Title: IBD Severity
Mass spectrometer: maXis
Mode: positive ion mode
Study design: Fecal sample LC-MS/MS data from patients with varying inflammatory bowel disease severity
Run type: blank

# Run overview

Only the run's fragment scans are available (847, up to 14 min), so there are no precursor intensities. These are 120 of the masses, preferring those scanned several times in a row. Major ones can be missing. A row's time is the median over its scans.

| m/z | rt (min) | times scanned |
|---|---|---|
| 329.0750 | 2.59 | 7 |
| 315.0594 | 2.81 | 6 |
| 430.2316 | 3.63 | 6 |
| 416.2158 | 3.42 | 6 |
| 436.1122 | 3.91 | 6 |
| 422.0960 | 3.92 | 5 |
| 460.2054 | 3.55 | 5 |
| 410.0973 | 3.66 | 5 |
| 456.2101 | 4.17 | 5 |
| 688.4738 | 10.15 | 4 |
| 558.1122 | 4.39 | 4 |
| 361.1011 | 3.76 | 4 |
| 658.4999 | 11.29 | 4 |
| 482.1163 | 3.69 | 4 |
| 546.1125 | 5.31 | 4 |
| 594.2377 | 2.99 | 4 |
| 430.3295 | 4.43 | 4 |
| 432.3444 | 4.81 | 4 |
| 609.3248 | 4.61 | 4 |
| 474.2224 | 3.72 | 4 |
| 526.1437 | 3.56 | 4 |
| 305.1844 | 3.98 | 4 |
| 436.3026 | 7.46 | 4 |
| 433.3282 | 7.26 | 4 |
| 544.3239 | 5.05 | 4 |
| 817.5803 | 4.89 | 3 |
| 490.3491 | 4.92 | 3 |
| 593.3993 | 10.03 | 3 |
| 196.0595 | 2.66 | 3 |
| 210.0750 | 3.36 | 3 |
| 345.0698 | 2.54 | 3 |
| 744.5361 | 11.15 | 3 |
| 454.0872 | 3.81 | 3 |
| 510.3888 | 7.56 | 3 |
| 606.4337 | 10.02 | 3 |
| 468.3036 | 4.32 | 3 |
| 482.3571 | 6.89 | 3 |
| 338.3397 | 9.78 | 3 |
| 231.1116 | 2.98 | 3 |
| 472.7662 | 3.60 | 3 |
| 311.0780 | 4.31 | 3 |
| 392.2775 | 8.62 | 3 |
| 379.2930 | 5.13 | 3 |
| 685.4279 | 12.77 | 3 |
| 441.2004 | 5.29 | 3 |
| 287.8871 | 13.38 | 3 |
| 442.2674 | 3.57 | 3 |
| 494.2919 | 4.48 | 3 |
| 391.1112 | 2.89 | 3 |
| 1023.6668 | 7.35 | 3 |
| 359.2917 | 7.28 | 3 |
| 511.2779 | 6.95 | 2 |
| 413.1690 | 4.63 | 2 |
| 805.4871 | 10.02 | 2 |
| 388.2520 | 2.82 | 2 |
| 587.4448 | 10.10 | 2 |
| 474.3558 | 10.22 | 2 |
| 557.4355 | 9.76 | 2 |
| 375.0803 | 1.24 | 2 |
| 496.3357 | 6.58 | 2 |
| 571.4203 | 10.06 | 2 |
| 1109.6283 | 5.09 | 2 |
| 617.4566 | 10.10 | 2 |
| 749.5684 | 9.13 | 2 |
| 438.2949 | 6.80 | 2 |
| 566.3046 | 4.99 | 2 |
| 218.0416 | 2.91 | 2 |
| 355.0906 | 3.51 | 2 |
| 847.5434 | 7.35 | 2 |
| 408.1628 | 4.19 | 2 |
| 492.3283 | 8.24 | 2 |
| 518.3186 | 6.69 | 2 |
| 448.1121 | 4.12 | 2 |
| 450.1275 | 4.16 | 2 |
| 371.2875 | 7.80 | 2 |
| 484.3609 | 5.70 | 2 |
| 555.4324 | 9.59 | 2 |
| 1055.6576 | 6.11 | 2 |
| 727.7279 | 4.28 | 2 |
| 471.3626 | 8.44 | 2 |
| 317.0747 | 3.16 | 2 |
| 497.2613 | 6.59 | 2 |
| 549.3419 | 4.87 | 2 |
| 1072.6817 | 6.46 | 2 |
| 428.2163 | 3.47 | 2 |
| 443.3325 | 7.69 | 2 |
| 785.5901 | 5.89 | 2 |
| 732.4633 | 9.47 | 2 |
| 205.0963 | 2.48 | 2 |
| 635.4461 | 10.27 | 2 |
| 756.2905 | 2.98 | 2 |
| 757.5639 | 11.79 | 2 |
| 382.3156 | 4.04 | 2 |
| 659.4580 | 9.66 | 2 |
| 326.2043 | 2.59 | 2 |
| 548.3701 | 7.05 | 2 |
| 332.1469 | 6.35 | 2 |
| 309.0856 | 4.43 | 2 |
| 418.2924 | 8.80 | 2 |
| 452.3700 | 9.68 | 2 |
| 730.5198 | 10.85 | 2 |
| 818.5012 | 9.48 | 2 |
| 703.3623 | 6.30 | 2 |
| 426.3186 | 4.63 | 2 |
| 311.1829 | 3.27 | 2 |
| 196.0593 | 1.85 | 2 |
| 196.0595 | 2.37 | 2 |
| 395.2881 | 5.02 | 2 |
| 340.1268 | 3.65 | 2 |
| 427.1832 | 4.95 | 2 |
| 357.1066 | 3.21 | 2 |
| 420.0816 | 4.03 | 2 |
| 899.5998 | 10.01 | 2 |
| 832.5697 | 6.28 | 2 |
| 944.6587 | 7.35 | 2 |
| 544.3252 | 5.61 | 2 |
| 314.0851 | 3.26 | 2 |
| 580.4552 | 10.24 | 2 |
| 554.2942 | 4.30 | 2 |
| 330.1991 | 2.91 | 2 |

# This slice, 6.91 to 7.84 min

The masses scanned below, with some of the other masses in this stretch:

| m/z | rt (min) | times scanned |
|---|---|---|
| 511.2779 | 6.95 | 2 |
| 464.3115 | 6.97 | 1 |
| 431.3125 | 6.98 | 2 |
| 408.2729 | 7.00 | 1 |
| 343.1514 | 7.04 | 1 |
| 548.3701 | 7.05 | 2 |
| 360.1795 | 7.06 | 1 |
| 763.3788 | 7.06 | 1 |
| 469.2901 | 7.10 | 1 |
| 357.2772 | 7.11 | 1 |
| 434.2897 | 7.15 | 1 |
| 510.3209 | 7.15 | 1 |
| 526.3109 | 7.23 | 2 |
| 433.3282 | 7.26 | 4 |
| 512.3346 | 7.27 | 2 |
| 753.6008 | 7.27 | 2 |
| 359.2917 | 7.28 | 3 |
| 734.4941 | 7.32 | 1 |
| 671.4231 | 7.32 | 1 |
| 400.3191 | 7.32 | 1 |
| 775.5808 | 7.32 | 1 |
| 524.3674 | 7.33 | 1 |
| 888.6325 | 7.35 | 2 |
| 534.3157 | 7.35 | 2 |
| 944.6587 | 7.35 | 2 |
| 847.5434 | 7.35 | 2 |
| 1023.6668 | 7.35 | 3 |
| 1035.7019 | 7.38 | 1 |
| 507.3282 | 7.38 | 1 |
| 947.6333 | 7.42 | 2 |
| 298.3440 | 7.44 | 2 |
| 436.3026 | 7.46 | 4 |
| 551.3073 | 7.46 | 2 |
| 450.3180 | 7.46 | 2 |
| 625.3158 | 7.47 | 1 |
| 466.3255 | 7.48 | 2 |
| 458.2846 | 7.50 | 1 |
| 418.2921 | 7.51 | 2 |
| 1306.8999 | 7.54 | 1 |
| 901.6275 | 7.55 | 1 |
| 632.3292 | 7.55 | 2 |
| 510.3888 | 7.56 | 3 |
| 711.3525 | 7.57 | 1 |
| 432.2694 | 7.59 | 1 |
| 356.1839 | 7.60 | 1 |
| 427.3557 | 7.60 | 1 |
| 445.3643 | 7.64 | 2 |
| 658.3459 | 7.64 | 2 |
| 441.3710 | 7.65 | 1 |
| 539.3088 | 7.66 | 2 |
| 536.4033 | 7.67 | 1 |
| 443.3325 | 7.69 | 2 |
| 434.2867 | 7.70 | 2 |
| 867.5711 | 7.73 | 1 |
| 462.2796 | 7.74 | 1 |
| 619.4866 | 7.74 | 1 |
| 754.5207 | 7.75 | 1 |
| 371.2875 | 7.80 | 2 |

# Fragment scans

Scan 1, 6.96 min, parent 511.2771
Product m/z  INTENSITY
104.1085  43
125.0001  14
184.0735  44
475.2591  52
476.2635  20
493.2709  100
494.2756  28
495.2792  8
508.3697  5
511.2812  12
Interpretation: Losses from the precursor: 2 H2O to 475.2591. Tentative formulas, best first: C29H39N2O6+, score 0.10.

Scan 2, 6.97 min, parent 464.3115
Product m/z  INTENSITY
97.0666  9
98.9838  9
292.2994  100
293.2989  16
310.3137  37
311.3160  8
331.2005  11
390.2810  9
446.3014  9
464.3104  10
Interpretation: Tentatively the lipid LPE O-18:2 (C23H46NO6P, [M+H]+). A better scan would help confirm this.
Peak formulas, by exact mass:
m/z 464.3104 C23H47NO6P+ (precursor)
m/z 446.3014 C23H45NO5P+ (loss of H2O)
m/z 331.2005 C17H32O4P+
m/z 292.2994 C20H38N+
m/z 98.9838 H4O4P+

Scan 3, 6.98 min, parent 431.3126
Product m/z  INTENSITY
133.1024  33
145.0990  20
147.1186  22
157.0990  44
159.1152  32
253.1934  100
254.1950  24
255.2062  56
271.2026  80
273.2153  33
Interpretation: No confident match or formula.

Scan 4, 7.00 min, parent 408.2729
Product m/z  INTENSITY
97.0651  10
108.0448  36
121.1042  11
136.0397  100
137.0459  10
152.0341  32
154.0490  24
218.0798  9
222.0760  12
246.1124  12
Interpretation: The ion is C23H38NO5+.
Peak formulas, by exact mass:
m/z 222.0760 C11H12NO4+
m/z 218.0798 C12H12NO3+
m/z 154.0490 C7H8NO3+
m/z 152.0341 C7H6NO3+
m/z 136.0397 C7H6NO2+
m/z 108.0448 C6H6NO+
m/z 97.0651 C6H9O+
Candidates for C23H37NO5 [M+H]+, with the chance of each:
hexyl 2-amino-4-nonoxycarbonyloxybenzoate, CCCCCCCCCOC(=O)Oc1ccc(C(=O)OCCCCCC)c(N)c1, p=10%
2-hydroxy-4-(pentadecoxycarbonylamino)benzoic acid, CCCCCCCCCCCCCCCOC(=O)Nc1ccc(C(=O)O)c(O)c1, p=4%
2-hydroxy-6-(pentadecoxycarbonylamino)benzoic acid, CCCCCCCCCCCCCCCOC(=O)Nc1cccc(O)c1C(=O)O, p=3%
not listed, p=83%

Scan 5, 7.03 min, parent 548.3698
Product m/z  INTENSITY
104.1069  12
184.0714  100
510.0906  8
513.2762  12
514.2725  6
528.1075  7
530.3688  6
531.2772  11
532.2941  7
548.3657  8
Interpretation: Fragments are those of a lysophosphatidylcholine. Mass fits LPC 20:2, C28H54NO7P, as [M+H]+.
Peak formulas, by exact mass:
m/z 548.3657 C28H55NO7P+ (precursor)
m/z 184.0714 C5H15NO4P+
m/z 104.1069 C5H14NO+

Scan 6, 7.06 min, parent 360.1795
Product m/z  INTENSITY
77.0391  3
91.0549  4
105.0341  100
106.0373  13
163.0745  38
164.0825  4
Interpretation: Tentative composition C20H26NO5+.
Peak formulas, by exact mass:
m/z 163.0745 C10H11O2+
m/z 105.0341 C7H5O+
m/z 91.0549 C7H7+
Candidates for C20H22O5 [M+NH4]+, with the chance of each:
Di(propylene glycol) dibenzoate, CC(COCC(C)OC(=O)c1ccccc1)OC(=O)c1ccccc1, p=29%
2-(2-benzoyloxypropoxy)propyl benzoate, CC(COC(=O)c1ccccc1)OCC(C)OC(=O)c1ccccc1, p=19%
2-(1-benzoyloxypropan-2-yloxy)propyl benzoate, CC(COC(=O)c1ccccc1)OC(C)COC(=O)c1ccccc1, p=6%
3-(3-benzoyloxypropoxy)propyl benzoate, O=C(OCCCOCCCOC(=O)c1ccccc1)c1ccccc1, p=4%
not listed, p=42%

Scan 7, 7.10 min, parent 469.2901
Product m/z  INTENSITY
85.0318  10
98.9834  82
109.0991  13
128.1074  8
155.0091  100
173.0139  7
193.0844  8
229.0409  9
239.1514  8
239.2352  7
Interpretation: Tentatively the lipid LPG O-16:1 (C22H45O8P, [M+H]+).
Peak formulas, by exact mass:
m/z 239.2352 C16H31O+
m/z 193.0844 C11H13O3+
m/z 155.0091 C3H8O5P+
m/z 98.9834 H4O4P+

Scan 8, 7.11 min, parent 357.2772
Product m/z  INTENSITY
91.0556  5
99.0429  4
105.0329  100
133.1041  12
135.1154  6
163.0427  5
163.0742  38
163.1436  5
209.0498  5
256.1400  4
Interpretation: Tentative composition C24H37O2+.
Peak formulas, by exact mass:
m/z 163.0742 C10H11O2+
m/z 135.1154 C10H15+
m/z 105.0329 C7H5O+

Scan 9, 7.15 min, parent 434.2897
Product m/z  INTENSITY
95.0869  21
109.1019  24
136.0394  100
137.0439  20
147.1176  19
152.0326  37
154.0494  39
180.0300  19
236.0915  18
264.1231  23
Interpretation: Tentative composition C25H40NO5+.
Peak formulas, by exact mass:
m/z 264.1231 C14H18NO4+
m/z 236.0915 C12H14NO4+
m/z 154.0494 C7H8NO3+
m/z 152.0326 C7H6NO3+
m/z 109.1019 C8H13+

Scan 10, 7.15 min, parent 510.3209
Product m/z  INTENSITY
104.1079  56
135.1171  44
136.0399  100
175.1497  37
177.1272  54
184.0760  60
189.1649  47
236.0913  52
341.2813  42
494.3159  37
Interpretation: Low-mass fragments fit 135.1171 C10H15+.

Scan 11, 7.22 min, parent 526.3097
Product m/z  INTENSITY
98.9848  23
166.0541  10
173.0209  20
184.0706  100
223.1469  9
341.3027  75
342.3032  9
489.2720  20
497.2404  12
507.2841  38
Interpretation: Tentative composition C24H49NO9P+.

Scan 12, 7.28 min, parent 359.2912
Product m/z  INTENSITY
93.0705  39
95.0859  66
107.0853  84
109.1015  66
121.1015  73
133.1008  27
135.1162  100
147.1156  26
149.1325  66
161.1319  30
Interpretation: The ion is C24H39O2+. Class: Steroids and steroid derivatives.
Peak formulas, by exact mass:
m/z 161.1319 C12H17+
m/z 149.1325 C11H17+
m/z 147.1156 C11H15+
m/z 135.1162 C10H15+
m/z 133.1008 C10H13+
m/z 121.1015 C9H13+
m/z 109.1015 C8H13+
m/z 107.0853 C8H11+
m/z 95.0859 C7H11+
m/z 93.0705 C7H9+

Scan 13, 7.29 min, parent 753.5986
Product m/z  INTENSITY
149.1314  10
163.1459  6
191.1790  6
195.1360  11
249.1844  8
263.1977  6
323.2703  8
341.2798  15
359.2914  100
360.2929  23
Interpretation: The ion is C48H81O6+.
Peak formulas, by exact mass:
m/z 359.2914 C24H39O2+
m/z 341.2798 C24H37O+
m/z 323.2703 C24H35+
m/z 263.1977 C17H27O2+
m/z 249.1844 C16H25O2+
m/z 195.1360 C12H19O2+
m/z 191.1790 C14H23+
m/z 149.1314 C11H17+

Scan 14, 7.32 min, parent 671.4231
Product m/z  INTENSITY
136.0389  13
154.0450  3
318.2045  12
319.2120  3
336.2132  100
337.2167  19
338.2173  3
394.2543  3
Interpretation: The ion is C38H59N2O8+. Class: Benzene and substituted derivatives.
Peak formulas, by exact mass:
m/z 318.2045 C19H28NO3+
m/z 136.0389 C7H6NO2+

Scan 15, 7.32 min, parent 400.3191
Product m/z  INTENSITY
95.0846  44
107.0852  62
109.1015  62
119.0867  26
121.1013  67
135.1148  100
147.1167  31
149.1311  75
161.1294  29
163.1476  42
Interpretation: The ion is C26H42NO2+. This ion alone may not settle the call.
Peak formulas, by exact mass:
m/z 163.1476 C12H19+
m/z 149.1311 C11H17+
m/z 147.1167 C11H15+
m/z 121.1013 C9H13+
m/z 109.1015 C8H13+
m/z 107.0852 C8H11+
m/z 95.0846 C7H11+

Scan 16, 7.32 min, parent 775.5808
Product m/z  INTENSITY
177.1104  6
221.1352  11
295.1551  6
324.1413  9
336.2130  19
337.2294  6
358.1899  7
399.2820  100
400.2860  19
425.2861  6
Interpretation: The ion is C48H80NaO6+. This ion alone may not settle the call. Some main peaks are unassigned, so the spectrum may be mixed.

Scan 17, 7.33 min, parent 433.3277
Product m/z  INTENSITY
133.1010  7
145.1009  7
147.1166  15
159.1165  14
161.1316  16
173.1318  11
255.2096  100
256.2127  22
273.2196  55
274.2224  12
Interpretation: The ion is C27H45O4+.
Peak formulas, by exact mass:
m/z 273.2196 C19H29O+
m/z 255.2096 C19H27+
m/z 173.1318 C13H17+
m/z 161.1316 C12H17+
m/z 159.1165 C12H15+
m/z 147.1166 C11H15+
m/z 145.1009 C11H13+
m/z 133.1010 C10H13+

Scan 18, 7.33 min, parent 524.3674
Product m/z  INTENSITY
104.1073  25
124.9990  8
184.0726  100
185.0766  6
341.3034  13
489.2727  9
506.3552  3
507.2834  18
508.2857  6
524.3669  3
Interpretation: lysophosphatidylcholine; LPC 18:0; C26H54NO7P; [M+H]+.
Peak formulas, by exact mass:
m/z 524.3669 C26H55NO7P+ (precursor)
m/z 341.3034 C21H41O3+
m/z 184.0726 C5H15NO4P+
m/z 124.9990 C2H6O4P+
m/z 104.1073 C5H14NO+

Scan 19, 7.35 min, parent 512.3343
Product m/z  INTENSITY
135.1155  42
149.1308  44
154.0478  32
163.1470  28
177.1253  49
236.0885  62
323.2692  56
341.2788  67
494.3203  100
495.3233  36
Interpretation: Unknown.

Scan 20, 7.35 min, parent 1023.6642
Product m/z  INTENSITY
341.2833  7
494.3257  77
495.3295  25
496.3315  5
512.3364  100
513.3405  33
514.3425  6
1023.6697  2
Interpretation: Tentative composition C62H91N2O10+. Class: Steroids and steroid derivatives.
Peak formulas, by exact mass:
m/z 1023.6697 C62H91N2O10+ (precursor)
m/z 512.3364 C31H46NO5+
m/z 494.3257 C31H44NO4+
m/z 341.2833 C24H37O+

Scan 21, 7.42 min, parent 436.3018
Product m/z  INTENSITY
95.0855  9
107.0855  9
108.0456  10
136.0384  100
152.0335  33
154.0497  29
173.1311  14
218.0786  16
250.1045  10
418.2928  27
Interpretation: C25H42NO5+; most likely C25H41NO5 as [M+H]+. No structure assigned. Class: Benzene and substituted derivatives.
Peak formulas, by exact mass:
m/z 418.2928 C25H40NO4+ (loss of H2O)
m/z 250.1045 C13H16NO4+
m/z 218.0786 C12H12NO3+
m/z 173.1311 C13H17+
m/z 154.0497 C7H8NO3+
m/z 152.0335 C7H6NO3+
m/z 136.0384 C7H6NO2+
m/z 107.0855 C8H11+
m/z 95.0855 C7H11+
Candidates for C25H41NO5 [M+H]+, with the chance of each:
CCCCCCC(O)CCCCCCCCCCC(=O)Nc1ccc(O)c(C(=O)O)c1 (in silico), p=21%
not listed, p=79%

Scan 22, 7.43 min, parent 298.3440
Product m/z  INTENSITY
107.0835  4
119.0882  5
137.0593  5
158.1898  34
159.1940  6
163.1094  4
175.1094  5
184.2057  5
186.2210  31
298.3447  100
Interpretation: The ion is C20H44N+. A better scan would help confirm this.
Peak formulas, by exact mass:
m/z 298.3447 C20H44N+ (precursor)
m/z 186.2210 C12H28N+
m/z 184.2057 C12H26N+
m/z 158.1898 C10H24N+

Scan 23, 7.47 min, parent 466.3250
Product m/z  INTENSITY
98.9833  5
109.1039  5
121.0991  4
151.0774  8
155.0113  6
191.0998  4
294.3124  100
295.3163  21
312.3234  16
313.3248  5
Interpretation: C23H49NO6P+; most likely C23H48NO6P as [M+H]+. No structure assigned.
Peak formulas, by exact mass:
m/z 312.3234 C20H42NO+
m/z 294.3124 C20H40N+
m/z 98.9833 H4O4P+
Candidates for C23H48NO6P [M+H]+, with the chance of each:
CCCCCCCCC=CCCCCCCCCNCCOP(=O)(O)OCC(O)CO (in silico), p=9%
not listed, p=91%

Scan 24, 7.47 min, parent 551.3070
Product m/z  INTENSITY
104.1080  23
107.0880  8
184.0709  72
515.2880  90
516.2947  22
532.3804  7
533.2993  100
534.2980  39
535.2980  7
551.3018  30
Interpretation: Losses from the precursor: H2O to 533.2993, 2 H2O to 515.2880. Tentative formulas, best first: C32H43N2O6+, score 0.47; C30H44N2NaO6+, score 0.27.

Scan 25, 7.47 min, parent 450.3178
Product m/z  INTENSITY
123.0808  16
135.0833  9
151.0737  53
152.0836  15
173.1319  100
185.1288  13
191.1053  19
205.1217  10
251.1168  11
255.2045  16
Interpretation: Tentative composition C26H44NO5+.
Peak formulas, by exact mass:
m/z 205.1217 C13H17O2+
m/z 191.1053 C12H15O2+
m/z 173.1319 C13H17+
m/z 152.0836 C9H12O2+•
m/z 151.0737 C9H11O2+
m/z 123.0808 C8H11O+

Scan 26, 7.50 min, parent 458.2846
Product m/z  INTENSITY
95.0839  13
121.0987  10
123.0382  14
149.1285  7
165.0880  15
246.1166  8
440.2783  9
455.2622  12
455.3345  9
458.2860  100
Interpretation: Appears at about the same time as scan 21, and the two masses fit one molecule, C25H41NO5, as [M+H]+ there and [M+Na]+ here. The ion is then C25H41NNaO5+.
Peak formulas, by exact mass:
m/z 458.2860 C25H41NNaO5+ (precursor)
m/z 440.2783 C25H39NNaO4+ (loss of H2O)
m/z 165.0880 C8H14NaO2+

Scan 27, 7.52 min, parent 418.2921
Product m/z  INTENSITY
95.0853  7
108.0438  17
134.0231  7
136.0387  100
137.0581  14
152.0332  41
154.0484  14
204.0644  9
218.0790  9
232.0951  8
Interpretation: Appears at about the same time as scan 21, and together they fit one molecule, C25H41NO5, as [M+H]+ there and [M+H-H2O]+ here. The ion is then C25H40NO4+.
Peak formulas, by exact mass:
m/z 232.0951 C13H14NO3+
m/z 218.0790 C12H12NO3+
m/z 204.0644 C11H10NO3+
m/z 154.0484 C7H8NO3+
m/z 152.0332 C7H6NO3+
m/z 137.0581 C8H9O2+
m/z 136.0387 C7H6NO2+
m/z 134.0231 C7H4NO2+
m/z 108.0438 C6H6NO+
m/z 95.0853 C7H11+

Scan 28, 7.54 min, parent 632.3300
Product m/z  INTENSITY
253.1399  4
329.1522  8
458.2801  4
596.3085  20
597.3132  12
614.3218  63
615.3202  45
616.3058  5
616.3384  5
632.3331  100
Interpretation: Tentative composition C36H46N3O7+.
Peak formulas, by exact mass:
m/z 632.3331 C36H46N3O7+ (precursor)
m/z 614.3218 C36H44N3O6+ (loss of H2O)
m/z 597.3132 C36H43N3O5+•
m/z 596.3085 C36H42N3O5+ (loss of 2 H2O)
m/z 329.1522 C23H21O2+
m/z 253.1399 C9H21N2O6+

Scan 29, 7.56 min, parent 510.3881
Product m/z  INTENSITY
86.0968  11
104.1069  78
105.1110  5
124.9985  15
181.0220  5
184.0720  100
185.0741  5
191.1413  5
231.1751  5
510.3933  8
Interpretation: Probably LPC O-18:0, C26H56NO6P, as [M+H]+.
Peak formulas, by exact mass:
m/z 510.3933 C26H57NO6P+ (precursor)
m/z 231.1751 C16H23O+
m/z 191.1413 C13H19O+
m/z 184.0720 C5H15NO4P+
m/z 124.9985 C2H6O4P+
m/z 104.1069 C5H14NO+
m/z 86.0968 C5H12N+

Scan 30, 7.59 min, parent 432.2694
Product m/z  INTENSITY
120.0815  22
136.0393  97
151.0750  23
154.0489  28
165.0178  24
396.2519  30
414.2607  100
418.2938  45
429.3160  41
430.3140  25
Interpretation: Losses from the precursor: H2O to 414.2607. Low-mass fragments fit 120.0815 C8H10N+.

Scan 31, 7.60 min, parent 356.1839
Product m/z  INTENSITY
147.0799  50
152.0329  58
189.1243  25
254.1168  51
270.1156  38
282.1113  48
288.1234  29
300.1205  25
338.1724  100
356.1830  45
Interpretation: The ion is C21H26NO4+.
Peak formulas, by exact mass:
m/z 356.1830 C21H26NO4+ (precursor)
m/z 338.1724 C21H24NO3+ (loss of H2O)
m/z 300.1205 C17H18NO4+ (loss of C4H8)
m/z 288.1234 C16H18NO4+ (loss of C5H8)
m/z 282.1113 C17H16NO3+ (loss of C4H10O)
m/z 254.1168 C16H16NO2+
m/z 152.0329 C7H6NO3+
m/z 147.0799 C10H11O+

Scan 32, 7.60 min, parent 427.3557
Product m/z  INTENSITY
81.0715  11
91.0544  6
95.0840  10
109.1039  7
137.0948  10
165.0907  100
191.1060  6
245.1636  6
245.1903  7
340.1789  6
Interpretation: C29H47O2+; most likely C29H46O2 as [M+H]+. No structure assigned.
Peak formulas, by exact mass:
m/z 245.1903 C17H25O+
m/z 191.1060 C12H15O2+
m/z 165.0907 C10H13O2+
m/z 137.0948 C9H13O+
m/z 95.0840 C7H11+
m/z 91.0544 C7H7+

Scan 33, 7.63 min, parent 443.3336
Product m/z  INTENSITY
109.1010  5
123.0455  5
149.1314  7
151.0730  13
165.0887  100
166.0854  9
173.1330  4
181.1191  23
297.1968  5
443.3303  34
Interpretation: Low-mass fragments fit 149.1314 C11H17+, 109.1010 C8H13+.

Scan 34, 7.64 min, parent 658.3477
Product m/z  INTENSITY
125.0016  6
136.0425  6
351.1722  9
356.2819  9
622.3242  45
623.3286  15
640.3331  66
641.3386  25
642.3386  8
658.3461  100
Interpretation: Losses from the precursor: 2 H2O to 622.3242.

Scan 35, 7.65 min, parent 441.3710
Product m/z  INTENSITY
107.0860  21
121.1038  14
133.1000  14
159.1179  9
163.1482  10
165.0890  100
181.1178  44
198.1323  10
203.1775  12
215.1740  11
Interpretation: Tentative composition C30H49O2+.
Peak formulas, by exact mass:
m/z 203.1775 C15H23+
m/z 165.0890 C10H13O2+
m/z 163.1482 C12H19+
m/z 133.1000 C10H13+
m/z 107.0860 C8H11+

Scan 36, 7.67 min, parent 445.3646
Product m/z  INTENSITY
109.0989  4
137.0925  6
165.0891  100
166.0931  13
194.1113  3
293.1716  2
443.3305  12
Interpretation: C29H49O3+; most likely C29H48O3 as [M+H]+. No structure assigned. A better scan would help confirm this.
Peak formulas, by exact mass:
m/z 165.0891 C10H13O2+
Candidates for C29H48O3 [M+H]+, with the chance of each:
Cc1c(C)c2c(c(C)c1O)CCC(C)(CCCC(C)CCCC(C)CCCC(C)C=O)O2 (in silico), p=7%
Cc1c(C)c2c(c(C)c1O)CC(=O)C(C)(CCCC(C)CCCC(C)CCCC(C)C)O2, p=4%
Cc1c(C)c2c(c(C)c1O)CCC(C)(CCCC(C)CCCC(C)CCCC1(C)CO1)O2 (in silico), p=3%
not listed, p=86%

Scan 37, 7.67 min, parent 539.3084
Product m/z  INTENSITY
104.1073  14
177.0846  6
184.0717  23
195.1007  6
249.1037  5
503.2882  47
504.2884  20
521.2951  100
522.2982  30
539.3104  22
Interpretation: Tentative composition C31H43N2O6+.
Peak formulas, by exact mass:
m/z 539.3104 C31H43N2O6+ (precursor)
m/z 521.2951 C31H41N2O5+ (loss of H2O)
m/z 503.2882 C31H39N2O4+ (loss of 2 H2O)
m/z 195.1007 C11H15O3+
m/z 104.1073 C5H14NO+

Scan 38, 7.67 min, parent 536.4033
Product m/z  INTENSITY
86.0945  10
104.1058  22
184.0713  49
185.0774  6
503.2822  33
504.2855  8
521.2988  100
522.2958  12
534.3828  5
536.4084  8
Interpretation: C28H59NO6P+; most likely C28H58NO6P as [M+H]+. No structure assigned. Some main peaks are unassigned, so the spectrum may be mixed.

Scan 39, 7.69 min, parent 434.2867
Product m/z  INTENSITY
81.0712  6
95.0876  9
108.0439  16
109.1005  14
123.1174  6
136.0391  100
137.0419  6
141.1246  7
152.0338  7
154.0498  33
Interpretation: C25H40NO5+; most likely C25H39NO5 as [M+H]+. No structure assigned.
Peak formulas, by exact mass:
m/z 154.0498 C7H8NO3+
m/z 152.0338 C7H6NO3+
m/z 136.0391 C7H6NO2+
m/z 123.1174 C9H15+
m/z 109.1005 C8H13+
m/z 108.0439 C6H6NO+

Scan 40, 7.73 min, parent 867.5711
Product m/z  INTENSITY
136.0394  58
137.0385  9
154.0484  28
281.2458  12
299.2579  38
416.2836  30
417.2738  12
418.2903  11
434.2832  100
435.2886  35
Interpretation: Elutes with scan 39, and the two masses fit one molecule, C25H39NO5, as [M+H]+ there and [2M+H]+ here. The ion is then C50H79N2O10+.
Peak formulas, by exact mass:
m/z 434.2832 C32H36N+
m/z 299.2579 C18H35O3+
m/z 281.2458 C18H33O2+
m/z 154.0484 C7H8NO3+
m/z 136.0394 C7H6NO2+

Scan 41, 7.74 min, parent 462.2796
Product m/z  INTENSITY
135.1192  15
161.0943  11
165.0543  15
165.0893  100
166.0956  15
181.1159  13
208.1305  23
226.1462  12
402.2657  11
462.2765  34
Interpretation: No annotation.

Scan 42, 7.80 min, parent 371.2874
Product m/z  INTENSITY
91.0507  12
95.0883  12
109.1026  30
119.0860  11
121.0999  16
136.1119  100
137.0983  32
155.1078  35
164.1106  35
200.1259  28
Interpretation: C20H39N2O4+; most likely C20H35NO4 as [M+NH4]+. No structure assigned. A better scan would help confirm this.
Peak formulas, by exact mass:
m/z 200.1259 C10H18NO3+
m/z 136.1119 C9H14N+
m/z 121.0999 C9H13+
m/z 119.0860 C9H11+
m/z 91.0507 C2H7N2O2+

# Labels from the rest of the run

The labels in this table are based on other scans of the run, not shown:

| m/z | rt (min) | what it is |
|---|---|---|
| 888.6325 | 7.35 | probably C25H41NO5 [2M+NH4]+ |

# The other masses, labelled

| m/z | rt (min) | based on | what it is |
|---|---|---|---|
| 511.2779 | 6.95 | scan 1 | not assigned |
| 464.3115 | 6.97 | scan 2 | tentatively LPE O-18:2, C23H46NO6P [M+H]+ |
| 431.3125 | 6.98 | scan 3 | not assigned |
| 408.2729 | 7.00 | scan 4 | C23H38NO5+ |
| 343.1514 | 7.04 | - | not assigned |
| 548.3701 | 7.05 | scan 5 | LPC 20:2, C28H54NO7P [M+H]+ |
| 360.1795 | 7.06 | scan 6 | tentatively C20H26NO5+ |
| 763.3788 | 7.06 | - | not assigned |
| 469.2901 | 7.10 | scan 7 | tentatively LPG O-16:1, C22H45O8P [M+H]+ |
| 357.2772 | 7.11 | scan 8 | tentatively C24H37O2+ |
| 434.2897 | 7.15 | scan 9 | tentatively C25H40NO5+ |
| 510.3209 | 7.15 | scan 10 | not assigned |
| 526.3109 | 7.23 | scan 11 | tentatively C24H49NO9P+ |
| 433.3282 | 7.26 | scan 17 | C27H45O4+ |
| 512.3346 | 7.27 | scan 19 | not assigned |
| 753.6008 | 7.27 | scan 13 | C48H81O6+ |
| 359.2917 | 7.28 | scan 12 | C24H39O2+ |
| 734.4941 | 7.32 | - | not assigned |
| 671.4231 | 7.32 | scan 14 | C38H59N2O8+ |
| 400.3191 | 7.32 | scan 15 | probably C26H42NO2+ |
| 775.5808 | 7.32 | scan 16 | probably C48H80NaO6+ (the spectrum may be mixed) |
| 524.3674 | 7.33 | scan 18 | LPC 18:0, C26H54NO7P [M+H]+ |
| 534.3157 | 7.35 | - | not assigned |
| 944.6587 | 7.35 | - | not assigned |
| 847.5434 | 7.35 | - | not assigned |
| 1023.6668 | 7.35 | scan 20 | tentatively C62H91N2O10+ |
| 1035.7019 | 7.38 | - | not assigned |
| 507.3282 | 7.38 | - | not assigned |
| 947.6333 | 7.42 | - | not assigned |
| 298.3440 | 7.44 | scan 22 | probably C20H44N+ |
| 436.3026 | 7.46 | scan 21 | probably C25H41NO5 [M+H]+ |
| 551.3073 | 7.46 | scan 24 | not assigned |
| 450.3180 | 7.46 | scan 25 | tentatively C26H44NO5+ |
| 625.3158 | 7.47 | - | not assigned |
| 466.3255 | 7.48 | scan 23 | probably C23H48NO6P [M+H]+ |
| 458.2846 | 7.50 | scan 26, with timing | probably [M+Na]+ of the molecule that gives 436.3026 (C25H41NO5) |
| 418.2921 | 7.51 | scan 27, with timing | probably [M+H-H2O]+ of the molecule that gives 436.3026 (C25H41NO5) |
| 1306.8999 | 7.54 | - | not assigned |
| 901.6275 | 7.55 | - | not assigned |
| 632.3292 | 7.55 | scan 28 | tentatively C36H46N3O7+ |
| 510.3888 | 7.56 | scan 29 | likely LPC O-18:0, C26H56NO6P [M+H]+ |
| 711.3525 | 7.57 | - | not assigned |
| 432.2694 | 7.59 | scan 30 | not assigned |
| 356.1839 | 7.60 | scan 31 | C21H26NO4+ |
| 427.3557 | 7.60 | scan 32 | probably C29H46O2 [M+H]+ |
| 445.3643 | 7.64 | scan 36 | probably C29H48O3 [M+H]+ |
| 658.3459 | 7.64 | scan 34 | not assigned |
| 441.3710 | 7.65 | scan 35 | tentatively C30H49O2+ |
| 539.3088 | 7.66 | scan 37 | tentatively C31H43N2O6+ |
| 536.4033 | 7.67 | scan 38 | probably C28H58NO6P [M+H]+ (the spectrum may be mixed) |
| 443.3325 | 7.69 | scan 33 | not assigned |
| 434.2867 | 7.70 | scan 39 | probably C25H39NO5 [M+H]+ |
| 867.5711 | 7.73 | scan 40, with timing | probably [2M+H]+ of the molecule that gives 434.2867 (C25H39NO5) |
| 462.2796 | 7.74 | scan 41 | not assigned |
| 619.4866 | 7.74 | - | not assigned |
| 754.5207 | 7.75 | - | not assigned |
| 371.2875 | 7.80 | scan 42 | probably C20H35NO4 [M+NH4]+ |

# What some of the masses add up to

- At 7.46 min, 3 masses probably come from one molecule, C25H41NO5: 436.3026 [M+H]+, 458.2846 [M+Na]+ and 418.2921 [M+H-H2O]+.
- At 7.70 min, 2 masses probably come from one molecule, C25H39NO5: 434.2867 [M+H]+ and 867.5711 [2M+H]+.